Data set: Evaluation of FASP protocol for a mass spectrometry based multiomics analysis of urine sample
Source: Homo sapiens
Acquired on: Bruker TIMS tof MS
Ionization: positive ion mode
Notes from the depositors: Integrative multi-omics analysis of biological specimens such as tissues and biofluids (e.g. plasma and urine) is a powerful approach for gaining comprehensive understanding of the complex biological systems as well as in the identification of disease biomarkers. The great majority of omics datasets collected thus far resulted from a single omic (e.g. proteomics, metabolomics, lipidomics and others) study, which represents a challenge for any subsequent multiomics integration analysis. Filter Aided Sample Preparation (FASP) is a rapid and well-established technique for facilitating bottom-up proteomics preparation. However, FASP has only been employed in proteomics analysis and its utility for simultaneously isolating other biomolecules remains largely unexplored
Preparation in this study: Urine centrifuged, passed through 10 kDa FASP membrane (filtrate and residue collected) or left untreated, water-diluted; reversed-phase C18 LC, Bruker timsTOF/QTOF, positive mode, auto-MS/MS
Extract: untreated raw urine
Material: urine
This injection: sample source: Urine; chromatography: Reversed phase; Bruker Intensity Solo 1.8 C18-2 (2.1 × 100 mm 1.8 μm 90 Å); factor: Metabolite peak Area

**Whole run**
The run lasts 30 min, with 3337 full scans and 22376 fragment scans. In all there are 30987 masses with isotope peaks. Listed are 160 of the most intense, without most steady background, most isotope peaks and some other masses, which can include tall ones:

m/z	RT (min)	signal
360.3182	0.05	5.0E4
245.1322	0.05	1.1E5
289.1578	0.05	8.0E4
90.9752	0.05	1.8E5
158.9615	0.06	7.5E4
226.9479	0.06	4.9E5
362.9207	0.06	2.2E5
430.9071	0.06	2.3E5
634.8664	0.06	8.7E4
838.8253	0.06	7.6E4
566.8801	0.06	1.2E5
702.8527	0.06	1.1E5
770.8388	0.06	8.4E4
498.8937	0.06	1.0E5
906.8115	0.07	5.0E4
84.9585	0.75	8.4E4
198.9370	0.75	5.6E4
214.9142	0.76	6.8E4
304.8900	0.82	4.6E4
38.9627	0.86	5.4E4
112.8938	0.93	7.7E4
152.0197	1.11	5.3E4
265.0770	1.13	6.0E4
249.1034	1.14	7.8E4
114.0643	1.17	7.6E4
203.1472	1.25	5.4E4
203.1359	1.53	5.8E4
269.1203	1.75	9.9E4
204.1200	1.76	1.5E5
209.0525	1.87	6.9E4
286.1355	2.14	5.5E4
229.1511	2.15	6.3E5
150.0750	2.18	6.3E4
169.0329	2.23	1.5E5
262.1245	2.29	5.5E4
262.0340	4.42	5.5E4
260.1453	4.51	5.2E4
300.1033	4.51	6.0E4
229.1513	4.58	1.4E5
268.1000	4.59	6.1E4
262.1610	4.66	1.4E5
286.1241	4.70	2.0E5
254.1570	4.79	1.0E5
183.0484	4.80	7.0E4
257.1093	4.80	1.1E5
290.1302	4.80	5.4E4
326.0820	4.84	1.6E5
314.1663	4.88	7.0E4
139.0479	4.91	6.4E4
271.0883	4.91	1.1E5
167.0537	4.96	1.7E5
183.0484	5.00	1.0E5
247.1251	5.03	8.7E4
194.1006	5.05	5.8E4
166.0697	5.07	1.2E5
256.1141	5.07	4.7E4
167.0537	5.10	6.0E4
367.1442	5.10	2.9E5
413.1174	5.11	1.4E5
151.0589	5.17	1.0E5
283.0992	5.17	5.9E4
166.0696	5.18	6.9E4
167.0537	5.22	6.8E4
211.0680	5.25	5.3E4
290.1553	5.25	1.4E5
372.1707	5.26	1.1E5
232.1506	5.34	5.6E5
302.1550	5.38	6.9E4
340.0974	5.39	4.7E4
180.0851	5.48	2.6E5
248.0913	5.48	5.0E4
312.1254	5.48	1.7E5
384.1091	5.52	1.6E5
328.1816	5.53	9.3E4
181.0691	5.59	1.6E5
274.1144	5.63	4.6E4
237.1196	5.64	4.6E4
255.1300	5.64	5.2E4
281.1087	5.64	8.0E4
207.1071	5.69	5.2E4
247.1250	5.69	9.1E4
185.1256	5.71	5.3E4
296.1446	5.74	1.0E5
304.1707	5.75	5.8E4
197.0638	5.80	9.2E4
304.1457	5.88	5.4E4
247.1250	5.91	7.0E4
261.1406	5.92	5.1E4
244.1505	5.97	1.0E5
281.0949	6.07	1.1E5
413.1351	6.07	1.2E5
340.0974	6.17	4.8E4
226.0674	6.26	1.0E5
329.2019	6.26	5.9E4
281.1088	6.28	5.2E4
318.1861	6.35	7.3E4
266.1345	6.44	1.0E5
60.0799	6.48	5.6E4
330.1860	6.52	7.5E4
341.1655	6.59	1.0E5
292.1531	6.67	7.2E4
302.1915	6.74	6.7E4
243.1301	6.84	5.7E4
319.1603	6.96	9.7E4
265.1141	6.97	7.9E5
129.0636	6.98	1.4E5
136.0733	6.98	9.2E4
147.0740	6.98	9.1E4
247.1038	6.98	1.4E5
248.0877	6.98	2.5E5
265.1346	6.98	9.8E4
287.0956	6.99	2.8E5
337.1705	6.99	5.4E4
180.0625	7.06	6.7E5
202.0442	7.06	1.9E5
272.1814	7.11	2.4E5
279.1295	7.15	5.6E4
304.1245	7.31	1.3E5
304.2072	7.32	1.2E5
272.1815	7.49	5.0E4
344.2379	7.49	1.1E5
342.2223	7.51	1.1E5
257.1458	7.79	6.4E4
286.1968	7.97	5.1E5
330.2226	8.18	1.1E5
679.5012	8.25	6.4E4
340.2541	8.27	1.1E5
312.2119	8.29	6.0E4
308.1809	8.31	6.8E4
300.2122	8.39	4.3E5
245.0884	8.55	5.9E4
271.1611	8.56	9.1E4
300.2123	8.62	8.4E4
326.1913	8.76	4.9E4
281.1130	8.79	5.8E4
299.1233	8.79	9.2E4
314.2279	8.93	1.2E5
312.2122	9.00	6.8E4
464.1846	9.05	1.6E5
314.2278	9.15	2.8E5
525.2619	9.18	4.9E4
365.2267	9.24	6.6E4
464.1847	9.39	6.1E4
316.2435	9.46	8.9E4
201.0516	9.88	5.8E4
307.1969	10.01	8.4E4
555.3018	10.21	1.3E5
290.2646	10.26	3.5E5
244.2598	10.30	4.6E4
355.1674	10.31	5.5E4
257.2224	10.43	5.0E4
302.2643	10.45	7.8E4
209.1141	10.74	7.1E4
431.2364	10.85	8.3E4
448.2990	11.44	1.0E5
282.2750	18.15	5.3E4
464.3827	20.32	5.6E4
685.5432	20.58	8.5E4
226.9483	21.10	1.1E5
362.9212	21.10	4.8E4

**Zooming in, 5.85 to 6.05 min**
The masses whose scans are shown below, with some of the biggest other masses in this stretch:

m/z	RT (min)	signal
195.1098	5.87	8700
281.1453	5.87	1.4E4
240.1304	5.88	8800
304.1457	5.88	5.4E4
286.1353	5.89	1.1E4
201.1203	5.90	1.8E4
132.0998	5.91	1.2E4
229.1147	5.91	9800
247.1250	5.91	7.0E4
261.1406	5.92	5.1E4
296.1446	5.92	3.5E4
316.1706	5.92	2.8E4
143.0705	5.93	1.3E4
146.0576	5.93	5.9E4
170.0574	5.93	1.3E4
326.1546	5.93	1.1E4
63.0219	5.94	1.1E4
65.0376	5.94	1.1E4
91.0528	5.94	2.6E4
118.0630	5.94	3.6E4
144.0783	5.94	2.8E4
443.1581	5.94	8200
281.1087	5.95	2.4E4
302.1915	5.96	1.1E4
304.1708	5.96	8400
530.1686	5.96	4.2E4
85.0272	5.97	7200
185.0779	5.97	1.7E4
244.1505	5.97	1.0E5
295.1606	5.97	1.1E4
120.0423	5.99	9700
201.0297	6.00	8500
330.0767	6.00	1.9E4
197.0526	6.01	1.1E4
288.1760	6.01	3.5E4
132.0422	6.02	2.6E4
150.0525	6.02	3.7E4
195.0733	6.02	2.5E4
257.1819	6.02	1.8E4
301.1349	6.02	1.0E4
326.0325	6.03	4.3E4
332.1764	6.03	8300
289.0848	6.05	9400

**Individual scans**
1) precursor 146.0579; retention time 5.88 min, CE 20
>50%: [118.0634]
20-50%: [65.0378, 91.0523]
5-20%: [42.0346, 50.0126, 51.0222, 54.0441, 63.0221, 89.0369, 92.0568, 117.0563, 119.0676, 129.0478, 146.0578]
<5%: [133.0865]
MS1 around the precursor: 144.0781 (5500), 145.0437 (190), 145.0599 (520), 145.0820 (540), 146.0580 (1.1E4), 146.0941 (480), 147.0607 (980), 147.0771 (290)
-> The ion is C9H8NO+. May be an in-source fragment. Confidence 1.00.
Fragment ions:
- 42.0346 C2H4N+ loss of C7H4O
- 51.0222 C4H3+ loss of C5H5NO
- 63.0221 C5H3+ loss of C4H5NO
- 65.0378 C5H5+ loss of C4H3NO
- 89.0369 C7H5+ loss of C2H3NO
- 91.0523 C7H7+ loss of C2HNO
- 118.0634 C8H8N+ loss of CO
- 146.0578 precursor

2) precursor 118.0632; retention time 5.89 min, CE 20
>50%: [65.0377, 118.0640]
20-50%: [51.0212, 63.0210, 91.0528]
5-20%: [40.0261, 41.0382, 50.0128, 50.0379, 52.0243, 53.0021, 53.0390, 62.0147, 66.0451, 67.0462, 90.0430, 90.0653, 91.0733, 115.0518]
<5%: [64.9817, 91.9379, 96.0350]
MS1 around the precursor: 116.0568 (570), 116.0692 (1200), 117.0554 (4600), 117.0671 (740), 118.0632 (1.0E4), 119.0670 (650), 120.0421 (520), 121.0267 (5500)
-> Comes out with scan 1, whose fragments include this mass, so it may be a piece broken off in the ion source. Without that clue: The ion is C8H8N+. May be an in-source fragment. Confidence 1.00.
Fragment ions:
- 41.0382 C3H5+ loss of C5H3N
- 51.0212 C4H3+ loss of C4H5N
- 53.0390 C4H5+ loss of C4H3N
- 63.0210 C5H3+ loss of C3H5N
- 65.0377 C5H5+ loss of C3H3N
- 91.0528 C7H7+ loss of HCN
- 118.0640 precursor

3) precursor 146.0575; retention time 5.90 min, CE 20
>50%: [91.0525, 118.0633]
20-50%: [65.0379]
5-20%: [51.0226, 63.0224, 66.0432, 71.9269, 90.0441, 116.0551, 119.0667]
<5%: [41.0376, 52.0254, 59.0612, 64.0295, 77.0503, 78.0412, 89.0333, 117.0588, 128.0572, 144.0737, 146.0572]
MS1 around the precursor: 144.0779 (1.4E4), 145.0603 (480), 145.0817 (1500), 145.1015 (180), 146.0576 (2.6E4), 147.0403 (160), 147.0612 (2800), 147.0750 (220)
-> The ion is C9H8NO+. May be an in-source fragment. Confidence 1.00.
Fragment ions:
- 41.0376 C3H5+ loss of C6H3NO
- 51.0226 C4H3+ loss of C5H5NO
- 63.0224 C5H3+ loss of C4H5NO
- 65.0379 C5H5+ loss of C4H3NO
- 91.0525 C7H7+ loss of C2HNO
- 118.0633 C8H8N+ loss of CO

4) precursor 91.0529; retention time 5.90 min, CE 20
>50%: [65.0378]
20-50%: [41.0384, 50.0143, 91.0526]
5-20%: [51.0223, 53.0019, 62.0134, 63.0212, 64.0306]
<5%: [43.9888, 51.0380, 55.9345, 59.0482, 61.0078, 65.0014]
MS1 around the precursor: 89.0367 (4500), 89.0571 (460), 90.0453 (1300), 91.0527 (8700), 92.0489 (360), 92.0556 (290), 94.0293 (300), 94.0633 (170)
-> Appears at about the same time as scan 1, whose fragments include this mass, so it may be a piece broken off in the ion source. From this scan alone: The ion is C7H7+. Confidence 0.99.
Fragment ions:
- 41.0384 C3H5+ loss of C4H2
- 51.0223 C4H3+ loss of C3H4
- 63.0212 C5H3+ loss of C2H4
- 65.0378 C5H5+ loss of C2H2
- 91.0526 precursor

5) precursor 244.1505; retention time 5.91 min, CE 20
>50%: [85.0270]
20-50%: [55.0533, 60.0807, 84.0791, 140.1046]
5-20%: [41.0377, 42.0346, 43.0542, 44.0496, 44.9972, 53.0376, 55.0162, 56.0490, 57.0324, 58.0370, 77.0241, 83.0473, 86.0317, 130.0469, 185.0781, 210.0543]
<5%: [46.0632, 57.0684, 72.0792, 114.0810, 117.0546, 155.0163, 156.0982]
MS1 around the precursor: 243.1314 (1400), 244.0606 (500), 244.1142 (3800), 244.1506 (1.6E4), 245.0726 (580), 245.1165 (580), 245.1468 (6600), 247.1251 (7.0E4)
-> The ion is C12H22NO4+. Confidence 1.00. Likely class: Fatty Acyls.
Fragment ions:
- 41.0377 C3H5+
- 42.0346 C2H4N+
- 43.0542 C3H7+
- 44.0496 C2H6N+
- 44.9972 CHO2+ loss of C11H21NO2
- 46.0632 C2H8N+ loss of C10H14O4
- 53.0376 C4H5+ loss of C8H17NO4
- 55.0162 C3H3O+ loss of C9H19NO3
- 55.0533 C4H7+ loss of C8H15NO4
- 56.0490 C3H6N+ loss of C9H16O4
- 57.0324 C3H5O+ loss of C9H17NO3
- 57.0684 C4H9+ loss of C8H13NO4
- 60.0807 C3H10N+ loss of C9H12O4
- 72.0792 C4H10N+ loss of C8H12O4
- 77.0241 C2H5O3+ loss of C10H17NO
- 83.0473 C5H7O+ loss of C7H15NO3
- 84.0791 C5H10N+ loss of C7H12O4
- 85.0270 C4H5O2+ loss of C8H17NO2
- 117.0546 C5H9O3+ loss of C7H13NO
- 140.1046 C8H14NO+ loss of C4H8O3
- 185.0781 C9H13O4+ loss of C3H9N

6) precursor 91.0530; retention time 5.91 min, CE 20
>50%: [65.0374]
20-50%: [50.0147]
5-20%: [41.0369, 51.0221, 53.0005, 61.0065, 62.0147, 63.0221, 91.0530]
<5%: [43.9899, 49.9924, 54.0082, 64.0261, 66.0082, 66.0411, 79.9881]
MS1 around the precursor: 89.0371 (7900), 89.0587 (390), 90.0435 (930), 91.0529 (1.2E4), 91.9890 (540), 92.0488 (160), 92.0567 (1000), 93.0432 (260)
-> Comes out with scan 1, which has this ion among its fragments, so it may be a piece formed before the scan. Going by this scan only: The ion is C7H7+. Confidence 0.99.
Fragment ions:
- 41.0369 C3H5+ loss of C4H2
- 51.0221 C4H3+ loss of C3H4
- 63.0221 C5H3+ loss of C2H4
- 65.0374 C5H5+ loss of C2H2
- 91.0530 precursor

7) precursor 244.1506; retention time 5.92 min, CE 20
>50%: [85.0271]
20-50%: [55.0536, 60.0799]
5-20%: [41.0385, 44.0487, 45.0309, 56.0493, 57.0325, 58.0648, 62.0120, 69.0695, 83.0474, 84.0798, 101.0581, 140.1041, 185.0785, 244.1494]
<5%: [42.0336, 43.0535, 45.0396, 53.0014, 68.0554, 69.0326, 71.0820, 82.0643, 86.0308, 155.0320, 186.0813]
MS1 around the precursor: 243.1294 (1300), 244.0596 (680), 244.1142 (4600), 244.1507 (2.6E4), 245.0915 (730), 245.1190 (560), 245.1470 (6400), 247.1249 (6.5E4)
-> The ion is C12H22NO4+. Confidence 1.00. Likely class: Fatty Acyls.
Fragment ions:
- 41.0385 C3H5+
- 44.0487 C2H6N+
- 55.0536 C4H7+ loss of C8H15NO4
- 56.0493 C3H6N+ loss of C9H16O4
- 57.0325 C3H5O+ loss of C9H17NO3
- 58.0648 C3H8N+ loss of C9H14O4
- 60.0799 C3H10N+ loss of C9H12O4
- 69.0695 C5H9+ loss of C7H13NO4
- 83.0474 C5H7O+ loss of C7H15NO3
- 84.0798 C5H10N+ loss of C7H12O4
- 85.0271 C4H5O2+ loss of C8H17NO2
- 101.0581 C5H9O2+ loss of C7H13NO2
- 185.0785 C9H13O4+ loss of C3H9N

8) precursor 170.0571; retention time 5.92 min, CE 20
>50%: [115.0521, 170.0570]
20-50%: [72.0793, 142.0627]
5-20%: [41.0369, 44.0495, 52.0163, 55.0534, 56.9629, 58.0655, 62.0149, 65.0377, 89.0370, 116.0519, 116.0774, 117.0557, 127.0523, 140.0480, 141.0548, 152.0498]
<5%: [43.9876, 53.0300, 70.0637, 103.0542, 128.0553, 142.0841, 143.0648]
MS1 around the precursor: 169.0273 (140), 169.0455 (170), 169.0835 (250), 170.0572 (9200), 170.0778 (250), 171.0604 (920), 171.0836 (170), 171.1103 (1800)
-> C11H8NO+; most likely C11H7NO as [M+H]+. No structure assigned. This scan alone may not settle the call. Confidence 0.79.
Fragment ions:
- 52.0163 C3H2N+ loss of C8H6O
- 65.0377 C5H5+ loss of C6H3NO
- 89.0370 C7H5+ loss of C4H3NO
- 103.0542 C8H7+ loss of C3HNO
- 115.0521 C9H7+ loss of C2HNO
- 127.0523 C10H7+ loss of HNCO
- 140.0480 C10H6N+ loss of CH2O
- 142.0627 C10H8N+ loss of CO
- 152.0498 C11H6N+ loss of H2O

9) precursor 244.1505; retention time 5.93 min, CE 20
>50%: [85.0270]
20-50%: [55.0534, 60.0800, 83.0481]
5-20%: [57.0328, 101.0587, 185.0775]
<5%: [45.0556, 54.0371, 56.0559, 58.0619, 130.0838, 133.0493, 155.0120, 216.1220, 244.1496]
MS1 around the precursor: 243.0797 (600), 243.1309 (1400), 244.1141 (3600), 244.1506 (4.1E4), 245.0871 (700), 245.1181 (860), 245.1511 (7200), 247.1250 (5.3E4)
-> The ion is C12H22NO4+. Confidence 0.99. Likely class: Fatty Acyls.
Fragment ions:
- 55.0534 C4H7+ loss of C8H15NO4
- 57.0328 C3H5O+ loss of C9H17NO3
- 60.0800 C3H10N+ loss of C9H12O4
- 83.0481 C5H7O+ loss of C7H15NO3
- 85.0270 C4H5O2+ loss of C8H17NO2
- 101.0587 C5H9O2+ loss of C7H13NO2

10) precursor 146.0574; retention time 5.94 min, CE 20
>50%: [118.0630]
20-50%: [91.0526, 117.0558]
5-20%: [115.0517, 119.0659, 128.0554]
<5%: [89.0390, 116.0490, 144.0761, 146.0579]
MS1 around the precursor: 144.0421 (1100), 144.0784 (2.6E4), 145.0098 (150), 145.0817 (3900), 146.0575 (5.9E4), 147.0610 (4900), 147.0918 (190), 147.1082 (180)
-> The ion is C9H8NO+. May be an in-source fragment. Confidence 1.00.
Fragment ions:
- 89.0390 C7H5+ loss of C2H3NO
- 91.0526 C7H7+ loss of C2HNO
- 118.0630 C8H8N+ loss of CO
- 146.0579 precursor

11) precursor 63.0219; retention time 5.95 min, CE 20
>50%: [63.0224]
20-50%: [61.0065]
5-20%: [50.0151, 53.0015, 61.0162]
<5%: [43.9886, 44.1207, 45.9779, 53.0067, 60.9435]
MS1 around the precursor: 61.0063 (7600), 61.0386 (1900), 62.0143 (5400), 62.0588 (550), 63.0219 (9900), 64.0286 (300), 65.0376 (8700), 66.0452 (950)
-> Appears at about the same time as scan 1, whose fragments include this mass, so it may be a piece formed before the scan. Going by this scan only: The ion is C5H3+. May be an in-source fragment.

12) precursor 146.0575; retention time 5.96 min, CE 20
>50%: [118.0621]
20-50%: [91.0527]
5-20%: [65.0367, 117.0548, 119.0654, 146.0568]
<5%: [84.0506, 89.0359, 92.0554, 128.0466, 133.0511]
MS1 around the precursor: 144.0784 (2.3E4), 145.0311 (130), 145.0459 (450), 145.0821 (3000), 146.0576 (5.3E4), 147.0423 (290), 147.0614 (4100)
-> The ion is C9H8NO+. This scan alone may not settle the call.

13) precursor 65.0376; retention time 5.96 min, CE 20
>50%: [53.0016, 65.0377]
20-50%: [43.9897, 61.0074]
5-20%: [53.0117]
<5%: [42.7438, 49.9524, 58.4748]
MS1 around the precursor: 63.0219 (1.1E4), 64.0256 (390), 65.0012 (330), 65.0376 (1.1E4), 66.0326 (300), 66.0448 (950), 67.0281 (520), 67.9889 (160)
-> Comes out with scan 8, whose fragments include this mass, so it may be a piece formed before the scan. From this scan alone: The ion is C5H5+. May be an in-source fragment. Some main peaks are unassigned, so the spectrum may be mixed.

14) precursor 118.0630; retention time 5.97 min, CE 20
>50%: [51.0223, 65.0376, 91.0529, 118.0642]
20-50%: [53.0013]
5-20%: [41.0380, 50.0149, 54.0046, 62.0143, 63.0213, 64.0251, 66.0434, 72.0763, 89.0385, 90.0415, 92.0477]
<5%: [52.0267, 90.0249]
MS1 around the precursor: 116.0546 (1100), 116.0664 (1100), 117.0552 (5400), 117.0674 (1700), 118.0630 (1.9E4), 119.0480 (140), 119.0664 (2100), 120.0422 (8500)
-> Elutes with scan 1, which has this ion among its fragments, so it may be a piece broken off in the ion source. Without that clue: The ion is C8H8N+. Confidence 1.00. Likely class: Indoles and derivatives.
Fragment ions:
- 41.0380 C3H5+ loss of C5H3N
- 51.0223 C4H3+ loss of C4H5N
- 63.0213 C5H3+ loss of C3H5N
- 65.0376 C5H5+ loss of C3H3N
- 89.0385 C7H5+ loss of CH3N
- 91.0529 C7H7+ loss of HCN
- 92.0477 C6H6N+ loss of C2H2
- 118.0642 precursor

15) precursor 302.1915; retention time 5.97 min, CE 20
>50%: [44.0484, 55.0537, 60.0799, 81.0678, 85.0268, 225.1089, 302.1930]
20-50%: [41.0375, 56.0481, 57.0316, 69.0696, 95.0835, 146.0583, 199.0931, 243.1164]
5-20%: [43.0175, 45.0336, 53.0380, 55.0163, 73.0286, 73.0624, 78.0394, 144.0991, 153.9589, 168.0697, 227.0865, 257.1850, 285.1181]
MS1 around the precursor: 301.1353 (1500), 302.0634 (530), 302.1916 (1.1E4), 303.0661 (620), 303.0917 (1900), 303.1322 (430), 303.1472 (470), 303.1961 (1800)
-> Best ion formula, uncertain: C15H28NO5+. This scan alone may not settle the call. Confidence 0.77.
Fragment ions:
- 41.0375 C3H5+
- 43.0175 C2H3O+
- 44.0484 C2H6N+
- 45.0336 C2H5O+
- 53.0380 C4H5+
- 55.0163 C3H3O+
- 55.0537 C4H7+
- 56.0481 C3H6N+
- 57.0316 C3H5O+
- 60.0799 C3H10N+
- 69.0696 C5H9+
- 73.0286 C3H5O2+
- 81.0678 C6H9+
- 85.0268 C4H5O2+
- 95.0835 C7H11+
- 146.0583 C9H8NO+
- 199.0931 C10H15O4+ loss of C5H13NO
- 225.1089 C12H17O4+
- 302.1930 precursor

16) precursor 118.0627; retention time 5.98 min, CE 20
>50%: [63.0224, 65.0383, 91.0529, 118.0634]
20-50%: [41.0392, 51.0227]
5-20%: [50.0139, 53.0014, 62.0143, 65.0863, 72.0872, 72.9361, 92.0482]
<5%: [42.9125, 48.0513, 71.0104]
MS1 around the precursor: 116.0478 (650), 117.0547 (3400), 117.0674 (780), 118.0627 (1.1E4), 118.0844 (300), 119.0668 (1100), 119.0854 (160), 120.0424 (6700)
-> Elutes with scan 1, whose fragments include this mass, so it may be a piece broken off in the ion source. Going by this scan only: The ion is C8H8N+. Confidence 1.00.
Fragment ions:
- 41.0392 C3H5+ loss of C5H3N
- 51.0227 C4H3+ loss of C4H5N
- 63.0224 C5H3+ loss of C3H5N
- 65.0383 C5H5+ loss of C3H3N
- 91.0529 C7H7+ loss of HCN
- 92.0482 C6H6N+ loss of C2H2
- 118.0634 precursor

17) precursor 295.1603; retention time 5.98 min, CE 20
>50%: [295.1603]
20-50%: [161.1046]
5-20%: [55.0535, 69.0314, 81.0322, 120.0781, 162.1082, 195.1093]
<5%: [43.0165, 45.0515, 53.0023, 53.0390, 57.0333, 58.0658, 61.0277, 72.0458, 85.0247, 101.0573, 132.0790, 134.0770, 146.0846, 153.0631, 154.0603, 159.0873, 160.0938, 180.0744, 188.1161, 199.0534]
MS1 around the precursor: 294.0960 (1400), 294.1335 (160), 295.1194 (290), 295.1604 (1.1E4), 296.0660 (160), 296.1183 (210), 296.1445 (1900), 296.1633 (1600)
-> Low-mass fragments fit 72.0458 C3H6NO+, 61.0277 C2H5O2+, 58.0658 C3H8N+, 57.0333 C3H5O+, 55.0535 C4H7+, 53.0390 C4H5+, 43.0165 C2H3O+.

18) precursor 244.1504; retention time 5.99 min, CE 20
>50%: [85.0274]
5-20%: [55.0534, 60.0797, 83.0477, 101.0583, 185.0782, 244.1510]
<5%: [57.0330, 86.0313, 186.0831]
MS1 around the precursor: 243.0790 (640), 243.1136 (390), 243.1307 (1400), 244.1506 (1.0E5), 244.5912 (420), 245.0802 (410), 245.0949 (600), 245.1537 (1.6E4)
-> The ion is C12H22NO4+. Confidence 0.92. Likely class: Fatty Acyls.
Fragment ions:
- 55.0534 C4H7+ loss of C8H15NO4
- 57.0330 C3H5O+ loss of C9H17NO3
- 60.0797 C3H10N+ loss of C9H12O4
- 83.0477 C5H7O+ loss of C7H15NO3
- 85.0274 C4H5O2+ loss of C8H17NO2
- 101.0583 C5H9O2+ loss of C7H13NO2
- 185.0782 C9H13O4+ loss of C3H9N
- 244.1510 precursor

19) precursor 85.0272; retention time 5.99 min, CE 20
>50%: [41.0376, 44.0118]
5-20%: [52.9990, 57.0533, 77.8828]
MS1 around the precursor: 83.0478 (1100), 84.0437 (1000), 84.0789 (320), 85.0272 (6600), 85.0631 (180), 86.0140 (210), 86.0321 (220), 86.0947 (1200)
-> The ion is C4H5O2+. May be an in-source fragment. Some main peaks are unassigned, so the spectrum may be mixed.

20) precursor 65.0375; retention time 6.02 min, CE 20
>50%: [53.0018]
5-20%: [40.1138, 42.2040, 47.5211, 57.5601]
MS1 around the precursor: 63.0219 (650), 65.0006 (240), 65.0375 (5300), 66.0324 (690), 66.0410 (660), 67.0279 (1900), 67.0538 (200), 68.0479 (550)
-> Appears at about the same time as scan 8, which has this ion among its fragments, so it may be a piece formed before the scan. From this scan alone: The ion is C5H5+. May be an in-source fragment. Some main peaks are unassigned, so the spectrum may be mixed.

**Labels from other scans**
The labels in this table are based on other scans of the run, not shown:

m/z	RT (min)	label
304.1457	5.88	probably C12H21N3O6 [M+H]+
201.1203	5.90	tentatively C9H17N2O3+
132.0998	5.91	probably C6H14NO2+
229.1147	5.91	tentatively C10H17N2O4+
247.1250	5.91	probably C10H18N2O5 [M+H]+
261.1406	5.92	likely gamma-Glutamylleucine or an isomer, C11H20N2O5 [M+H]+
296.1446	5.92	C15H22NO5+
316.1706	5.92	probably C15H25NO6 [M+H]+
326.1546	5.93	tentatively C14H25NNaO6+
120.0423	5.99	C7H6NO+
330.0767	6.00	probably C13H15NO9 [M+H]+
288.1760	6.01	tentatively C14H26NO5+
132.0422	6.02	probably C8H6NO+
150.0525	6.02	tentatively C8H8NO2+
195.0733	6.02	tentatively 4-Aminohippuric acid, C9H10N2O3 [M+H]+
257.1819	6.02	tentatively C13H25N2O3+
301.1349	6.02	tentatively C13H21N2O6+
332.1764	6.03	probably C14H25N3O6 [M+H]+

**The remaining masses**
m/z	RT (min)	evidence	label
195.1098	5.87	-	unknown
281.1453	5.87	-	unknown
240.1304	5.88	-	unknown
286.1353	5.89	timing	probably [M+H-H2O]+ of the molecule that gives 304.1457 (C12H21N3O6)
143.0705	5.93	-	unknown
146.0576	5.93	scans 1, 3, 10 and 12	C9H8NO+
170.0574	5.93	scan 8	probably C11H7NO [M+H]+
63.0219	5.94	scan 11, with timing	C5H3+, probably an in-source fragment of the molecule that gives 146.0576 (C9H8NO+)
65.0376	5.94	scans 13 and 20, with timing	C5H5+, probably an in-source fragment of the molecule that gives 146.0576 (C9H8NO+)
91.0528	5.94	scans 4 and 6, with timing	C7H7+, probably an in-source fragment of the molecule that gives 146.0576 (C9H8NO+)
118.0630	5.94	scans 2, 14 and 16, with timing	C8H8N+, probably an in-source fragment of the molecule that gives 146.0576 (C9H8NO+)
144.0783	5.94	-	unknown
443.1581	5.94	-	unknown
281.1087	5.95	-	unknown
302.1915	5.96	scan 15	tentatively C15H28NO5+
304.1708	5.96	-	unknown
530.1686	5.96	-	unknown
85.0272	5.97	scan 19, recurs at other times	probably C4H5O2+ (the spectrum may be mixed) (perhaps background, or a peak's tail)
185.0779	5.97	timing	probably an in-source fragment of the molecule that gives 244.1505 (C12H22NO4+)
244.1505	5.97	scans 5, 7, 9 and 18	C12H22NO4+
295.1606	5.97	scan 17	unknown
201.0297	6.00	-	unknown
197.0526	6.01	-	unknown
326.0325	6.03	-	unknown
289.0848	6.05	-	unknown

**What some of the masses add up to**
- At 5.88 min, 2 masses probably come from one molecule, C12H21N3O6: 304.1457 [M+H]+ and 286.1353 [M+H-H2O]+.